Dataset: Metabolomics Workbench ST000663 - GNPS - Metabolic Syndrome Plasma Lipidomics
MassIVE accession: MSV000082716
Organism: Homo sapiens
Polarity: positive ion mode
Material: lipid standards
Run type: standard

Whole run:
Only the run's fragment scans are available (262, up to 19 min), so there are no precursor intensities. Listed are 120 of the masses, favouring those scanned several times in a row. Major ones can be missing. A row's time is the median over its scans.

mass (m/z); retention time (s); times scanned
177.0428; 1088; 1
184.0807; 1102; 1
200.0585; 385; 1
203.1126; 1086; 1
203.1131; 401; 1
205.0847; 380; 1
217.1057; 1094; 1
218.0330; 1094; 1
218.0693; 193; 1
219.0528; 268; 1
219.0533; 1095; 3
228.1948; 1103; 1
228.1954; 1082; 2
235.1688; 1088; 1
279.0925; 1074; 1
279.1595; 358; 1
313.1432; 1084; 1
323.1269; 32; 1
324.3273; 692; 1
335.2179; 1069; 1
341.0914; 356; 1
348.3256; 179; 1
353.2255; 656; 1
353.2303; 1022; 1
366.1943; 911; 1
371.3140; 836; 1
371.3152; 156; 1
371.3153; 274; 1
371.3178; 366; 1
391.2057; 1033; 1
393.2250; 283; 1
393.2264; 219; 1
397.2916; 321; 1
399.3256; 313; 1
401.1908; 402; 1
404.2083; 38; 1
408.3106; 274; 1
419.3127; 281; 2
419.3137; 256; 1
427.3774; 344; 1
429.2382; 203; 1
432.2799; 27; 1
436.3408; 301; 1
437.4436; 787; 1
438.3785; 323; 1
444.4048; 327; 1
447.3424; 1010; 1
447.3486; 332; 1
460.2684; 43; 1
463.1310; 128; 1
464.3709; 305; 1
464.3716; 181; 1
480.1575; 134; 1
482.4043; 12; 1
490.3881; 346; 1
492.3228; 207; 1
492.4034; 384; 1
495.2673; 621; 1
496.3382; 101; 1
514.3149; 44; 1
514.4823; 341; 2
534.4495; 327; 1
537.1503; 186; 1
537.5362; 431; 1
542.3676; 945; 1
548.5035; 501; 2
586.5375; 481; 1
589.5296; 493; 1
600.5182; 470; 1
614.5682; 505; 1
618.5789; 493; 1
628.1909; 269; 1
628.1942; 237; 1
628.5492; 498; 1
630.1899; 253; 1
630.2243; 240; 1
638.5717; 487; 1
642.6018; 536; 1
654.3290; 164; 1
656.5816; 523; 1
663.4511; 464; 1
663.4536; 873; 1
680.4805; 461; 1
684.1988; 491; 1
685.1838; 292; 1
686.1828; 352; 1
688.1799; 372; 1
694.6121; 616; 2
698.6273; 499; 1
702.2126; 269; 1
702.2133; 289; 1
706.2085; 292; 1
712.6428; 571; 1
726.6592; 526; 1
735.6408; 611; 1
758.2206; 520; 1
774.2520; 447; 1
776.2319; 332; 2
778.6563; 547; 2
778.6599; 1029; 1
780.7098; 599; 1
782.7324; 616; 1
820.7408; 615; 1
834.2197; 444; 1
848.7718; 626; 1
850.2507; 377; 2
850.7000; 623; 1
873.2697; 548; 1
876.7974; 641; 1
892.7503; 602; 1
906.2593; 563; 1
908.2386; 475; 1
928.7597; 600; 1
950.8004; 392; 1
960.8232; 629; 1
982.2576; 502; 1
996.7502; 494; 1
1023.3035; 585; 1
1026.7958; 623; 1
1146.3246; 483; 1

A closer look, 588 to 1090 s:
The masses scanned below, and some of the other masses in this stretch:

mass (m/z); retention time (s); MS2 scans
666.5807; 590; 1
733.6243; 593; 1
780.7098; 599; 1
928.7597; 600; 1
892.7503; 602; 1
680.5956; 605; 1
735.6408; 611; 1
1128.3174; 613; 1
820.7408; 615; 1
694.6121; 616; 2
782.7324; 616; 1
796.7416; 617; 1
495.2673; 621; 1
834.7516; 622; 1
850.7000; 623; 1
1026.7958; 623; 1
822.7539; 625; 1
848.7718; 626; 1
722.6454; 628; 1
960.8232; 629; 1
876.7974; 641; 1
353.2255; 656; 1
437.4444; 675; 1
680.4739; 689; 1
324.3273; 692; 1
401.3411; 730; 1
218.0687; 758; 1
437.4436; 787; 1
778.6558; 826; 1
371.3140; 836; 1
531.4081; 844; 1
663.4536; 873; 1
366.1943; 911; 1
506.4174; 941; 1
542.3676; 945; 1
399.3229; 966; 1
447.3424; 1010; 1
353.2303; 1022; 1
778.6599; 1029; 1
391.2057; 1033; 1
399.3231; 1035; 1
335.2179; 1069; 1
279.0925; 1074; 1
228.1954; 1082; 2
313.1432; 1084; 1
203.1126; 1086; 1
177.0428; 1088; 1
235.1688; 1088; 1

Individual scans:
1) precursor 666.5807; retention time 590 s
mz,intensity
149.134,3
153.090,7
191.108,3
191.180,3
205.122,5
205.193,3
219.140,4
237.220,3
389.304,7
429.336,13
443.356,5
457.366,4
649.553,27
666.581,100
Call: Likely formula C44H72O3 ([M+NH4]+, ion C44H76NO3+). Confidence 0.85.
Ranked candidates for C44H72O3 [M+NH4]+: CCCCCCCCCCCCCCCC(=O)Oc1cc2c(c(C)c1C)OC(C)(CCC=C(C)CCC=C(C)CCC=C(C)C)CC2 (in silico) 0.18; not listed 0.82
Peaks: m/z 149.134 C11H17+; m/z 153.090 C9H13O2+; m/z 191.108 C12H15O2+; m/z 191.180 C14H23+; m/z 205.122 C13H17O2+; m/z 205.193 C15H25+; m/z 219.140 C14H19O2+; m/z 237.220 C16H29O+; m/z 389.304 C25H41O3+; m/z 429.336 C28H45O3+; m/z 443.356 C29H47O3+; m/z 457.366 C30H49O3+; m/z 649.553 C44H73O3+ (NH3 lost); m/z 666.581 precursor

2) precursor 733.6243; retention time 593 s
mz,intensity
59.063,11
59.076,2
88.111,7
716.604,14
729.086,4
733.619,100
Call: Losses from the precursor: NH3 to 716.604. Fragments with one fitting formula: 88.111 C5H14N+. Formula: undetermined. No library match.

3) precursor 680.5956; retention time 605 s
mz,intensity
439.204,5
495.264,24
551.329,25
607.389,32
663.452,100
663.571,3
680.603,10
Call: The ion is C45H78NO3+. A better scan would help confirm this. Some main peaks are unassigned, so the spectrum may be mixed.

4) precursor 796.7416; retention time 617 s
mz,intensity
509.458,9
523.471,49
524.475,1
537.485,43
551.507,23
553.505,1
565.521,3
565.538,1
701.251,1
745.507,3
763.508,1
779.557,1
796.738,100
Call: Best ion formula, uncertain: C49H98NO6+.
Peaks: m/z 509.458 C32H61O4+; m/z 523.471 C33H63O4+; m/z 537.485 C34H65O4+; m/z 551.507 C35H67O4+; m/z 565.521 C36H69O4+; m/z 796.738 precursor

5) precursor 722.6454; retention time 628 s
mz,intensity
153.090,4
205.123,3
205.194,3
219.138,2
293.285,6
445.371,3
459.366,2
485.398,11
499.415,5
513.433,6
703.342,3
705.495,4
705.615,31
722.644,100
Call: Best ion formula, uncertain: C48H84NO3+. A better scan would help confirm this. Confidence 0.68.
Ranked candidates for C48H80O3 [M+NH4]+: CCCCCCCCCCCCCCCCCCCC(=O)Oc1cc2c(c(C)c1C)OC(C)(CCC=C(C)CCC=C(C)CCC=C(C)C)CC2 (in silico) 0.11; not listed 0.89
Peaks: m/z 153.090 C9H13O2+; m/z 205.123 C13H17O2+; m/z 205.194 C15H25+; m/z 219.138 C14H19O2+; m/z 293.285 C20H37O+; m/z 445.371 C29H49O3+; m/z 485.398 C32H53O3+; m/z 499.415 C33H55O3+; m/z 513.433 C34H57O3+; m/z 705.615 C48H81O3+ (NH3 lost); m/z 722.644 precursor

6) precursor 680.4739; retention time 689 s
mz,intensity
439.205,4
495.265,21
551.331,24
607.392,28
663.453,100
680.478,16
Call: [M+NH4]+ of C42H63O4P; probably Tris(2,4-di-tert-butylphenyl)phosphate, CC(C)(C)c1ccc(OP(=O)(Oc2ccc(C(C)(C)C)cc2C(C)(C)C)Oc2ccc(C(C)(C)C)cc2C(C)(C)C)c(C(C)(C)C)c1 or a near isomer. Confidence 0.78. Class: Organic phosphoric acids and derivatives.
Ranked candidates for C42H63O4P [M+NH4]+: Tris(2,4-di-tert-butylphenyl)phosphate, CC(C)(C)c1ccc(OP(=O)(Oc2ccc(C(C)(C)C)cc2C(C)(C)C)Oc2ccc(C(C)(C)C)cc2C(C)(C)C)c(C(C)(C)C)c1 0.36; tris(3,5-ditert-butylphenyl) phosphate, CC(C)(C)c1cc(OP(=O)(Oc2cc(C(C)(C)C)cc(C(C)(C)C)c2)Oc2cc(C(C)(C)C)cc(C(C)(C)C)c2)cc(C(C)(C)C)c1 0.04; not listed 0.60
Peaks: m/z 495.265 C30H40O4P+; m/z 551.331 C34H48O4P+; m/z 607.392 C38H56O4P+ (C4H11N lost); m/z 663.453 C42H64O4P+ (NH3 lost); m/z 680.478 precursor

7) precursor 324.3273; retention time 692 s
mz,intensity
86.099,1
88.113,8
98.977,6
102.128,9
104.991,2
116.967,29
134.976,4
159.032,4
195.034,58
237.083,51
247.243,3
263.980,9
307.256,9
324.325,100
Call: Fragments with one fitting formula: 102.128 C6H16N+, 88.113 C5H14N+. Formula: undetermined. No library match.

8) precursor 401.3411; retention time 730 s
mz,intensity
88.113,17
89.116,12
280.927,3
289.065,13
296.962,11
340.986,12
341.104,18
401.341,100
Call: Best ion formula, uncertain: C27H45O2+. A better scan would help confirm this.

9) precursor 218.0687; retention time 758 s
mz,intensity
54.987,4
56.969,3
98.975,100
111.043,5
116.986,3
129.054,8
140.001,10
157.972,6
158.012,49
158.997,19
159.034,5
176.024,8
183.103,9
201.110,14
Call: Likely calcium adduct ion: CaC7H16NO4+. Confidence 0.62.

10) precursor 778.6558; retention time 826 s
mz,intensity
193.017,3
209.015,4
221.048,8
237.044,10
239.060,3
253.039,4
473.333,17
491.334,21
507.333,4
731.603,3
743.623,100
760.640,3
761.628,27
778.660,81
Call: Losses from the precursor: NH3 to 761.628, H2O + NH3 to 743.623. Formula: undetermined. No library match.

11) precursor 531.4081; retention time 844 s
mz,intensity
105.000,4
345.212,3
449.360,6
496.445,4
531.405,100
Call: Best ion formula, uncertain: C30H59O5S+. Confidence 0.64.
Ranked candidates for C30H58O5S [M+H]+: Didodecyl 3,3'-sulphinylbispropionate, CCCCCCCCCCCCOC(=O)CC[S+]([O-])CCC(=O)OCCCCCCCCCCCC 0.43; not listed 0.57
Peaks: m/z 105.000 C3H5O2S+; m/z 345.212 C18H33O4S+; m/z 449.360 C28H49O4+; m/z 531.405 precursor

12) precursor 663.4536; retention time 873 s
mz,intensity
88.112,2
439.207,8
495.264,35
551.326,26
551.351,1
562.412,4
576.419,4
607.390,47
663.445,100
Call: Losses from the precursor: C4H8 to 607.390. Formula: undetermined. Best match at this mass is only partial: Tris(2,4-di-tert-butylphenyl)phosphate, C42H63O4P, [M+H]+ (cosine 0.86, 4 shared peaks).

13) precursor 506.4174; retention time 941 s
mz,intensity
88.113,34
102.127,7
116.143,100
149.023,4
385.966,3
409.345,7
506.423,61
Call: Candidate ion formulas, none certain: C31H56NO4+ 0.71. Assuming C31H56NO4+: assigned ions: 409.345 C29H45O+, 149.023 C8H5O3+, 116.143 C7H18N+, 102.127 C6H16N+, 88.113 C5H14N+. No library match.

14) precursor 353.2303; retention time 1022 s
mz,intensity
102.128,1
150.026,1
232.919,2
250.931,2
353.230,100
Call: Best ion formula, uncertain: C20H33O5+.

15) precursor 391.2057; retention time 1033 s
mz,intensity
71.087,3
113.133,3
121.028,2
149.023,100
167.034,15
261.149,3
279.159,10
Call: Formula: undetermined. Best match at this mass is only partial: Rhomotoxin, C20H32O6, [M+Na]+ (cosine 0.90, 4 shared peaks).

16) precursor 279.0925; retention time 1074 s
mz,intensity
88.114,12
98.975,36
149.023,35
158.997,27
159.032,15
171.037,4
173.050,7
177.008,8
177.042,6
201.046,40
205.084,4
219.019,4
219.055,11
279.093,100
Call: Triphenylphosphine oxide, O=P(c1ccccc1)(c1ccccc1)c1ccccc1 or a close isomer (C18H15OP, [M+H]+).

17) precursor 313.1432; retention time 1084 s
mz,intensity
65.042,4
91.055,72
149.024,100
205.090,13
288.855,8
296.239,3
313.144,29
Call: [M+H]+ of C19H20O4; probably Benzyl butyl phthalate, CCCCOC(=O)c1ccccc1C(=O)OCc1ccccc1 or a near isomer. Confidence 0.81. Class: Benzene and substituted derivatives.
Ranked candidates for C19H20O4 [M+H]+: Benzyl butyl phthalate, CCCCOC(=O)c1ccccc1C(=O)OCc1ccccc1 0.45; not listed 0.55
Peaks: m/z 91.055 C7H7+; m/z 149.024 C8H5O3+; m/z 313.144 precursor

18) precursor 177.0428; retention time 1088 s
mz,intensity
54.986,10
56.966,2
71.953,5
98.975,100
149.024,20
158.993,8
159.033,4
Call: Likely metal adduct ion. Confidence 0.84.

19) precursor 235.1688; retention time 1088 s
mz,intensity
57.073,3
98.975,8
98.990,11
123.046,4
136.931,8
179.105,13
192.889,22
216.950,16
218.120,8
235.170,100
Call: Best ion formula, uncertain: C15H23O2+. A better scan would help confirm this.

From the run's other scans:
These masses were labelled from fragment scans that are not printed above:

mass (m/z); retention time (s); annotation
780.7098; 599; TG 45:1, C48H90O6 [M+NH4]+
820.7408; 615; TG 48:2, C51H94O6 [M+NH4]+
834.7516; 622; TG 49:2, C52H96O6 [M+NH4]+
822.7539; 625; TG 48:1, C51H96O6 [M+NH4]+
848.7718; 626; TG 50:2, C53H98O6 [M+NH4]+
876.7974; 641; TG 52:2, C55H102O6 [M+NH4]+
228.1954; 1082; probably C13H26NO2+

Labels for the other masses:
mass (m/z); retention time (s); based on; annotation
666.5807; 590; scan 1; probably C44H72O3 [M+NH4]+
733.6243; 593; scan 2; unassigned
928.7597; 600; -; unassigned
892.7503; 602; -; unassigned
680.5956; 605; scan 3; probably C45H78NO3+ (the spectrum may be mixed)
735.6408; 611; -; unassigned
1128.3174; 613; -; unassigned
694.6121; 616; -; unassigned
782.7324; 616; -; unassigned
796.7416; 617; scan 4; tentatively C49H98NO6+
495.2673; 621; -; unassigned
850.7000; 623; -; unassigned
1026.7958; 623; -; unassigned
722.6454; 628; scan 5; tentatively C48H84NO3+
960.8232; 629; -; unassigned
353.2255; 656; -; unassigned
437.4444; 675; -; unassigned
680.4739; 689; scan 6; likely Tris(2,4-di-tert-butylphenyl)phosphate or an isomer, C42H63O4P [M+NH4]+, usually a lab contaminant
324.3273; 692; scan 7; unassigned
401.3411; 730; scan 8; tentatively C27H45O2+
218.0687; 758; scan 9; probably a calcium adduct ion
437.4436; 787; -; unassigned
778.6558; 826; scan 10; unassigned
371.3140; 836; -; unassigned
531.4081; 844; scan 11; tentatively C30H59O5S+
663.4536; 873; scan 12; unassigned
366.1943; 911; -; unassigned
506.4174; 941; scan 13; unassigned
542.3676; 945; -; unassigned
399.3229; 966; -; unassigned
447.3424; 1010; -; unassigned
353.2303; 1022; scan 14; tentatively C20H33O5+
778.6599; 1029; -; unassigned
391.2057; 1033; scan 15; unassigned
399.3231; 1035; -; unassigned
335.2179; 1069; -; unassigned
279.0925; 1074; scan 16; likely Triphenylphosphine oxide or an isomer, C18H15OP [M+H]+, usually a lab contaminant
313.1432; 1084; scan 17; likely Benzyl butyl phthalate or an isomer, C19H20O4 [M+H]+, usually a lab contaminant
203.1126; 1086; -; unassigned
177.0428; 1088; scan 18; probably a metal adduct ion
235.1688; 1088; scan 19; tentatively C15H23O2+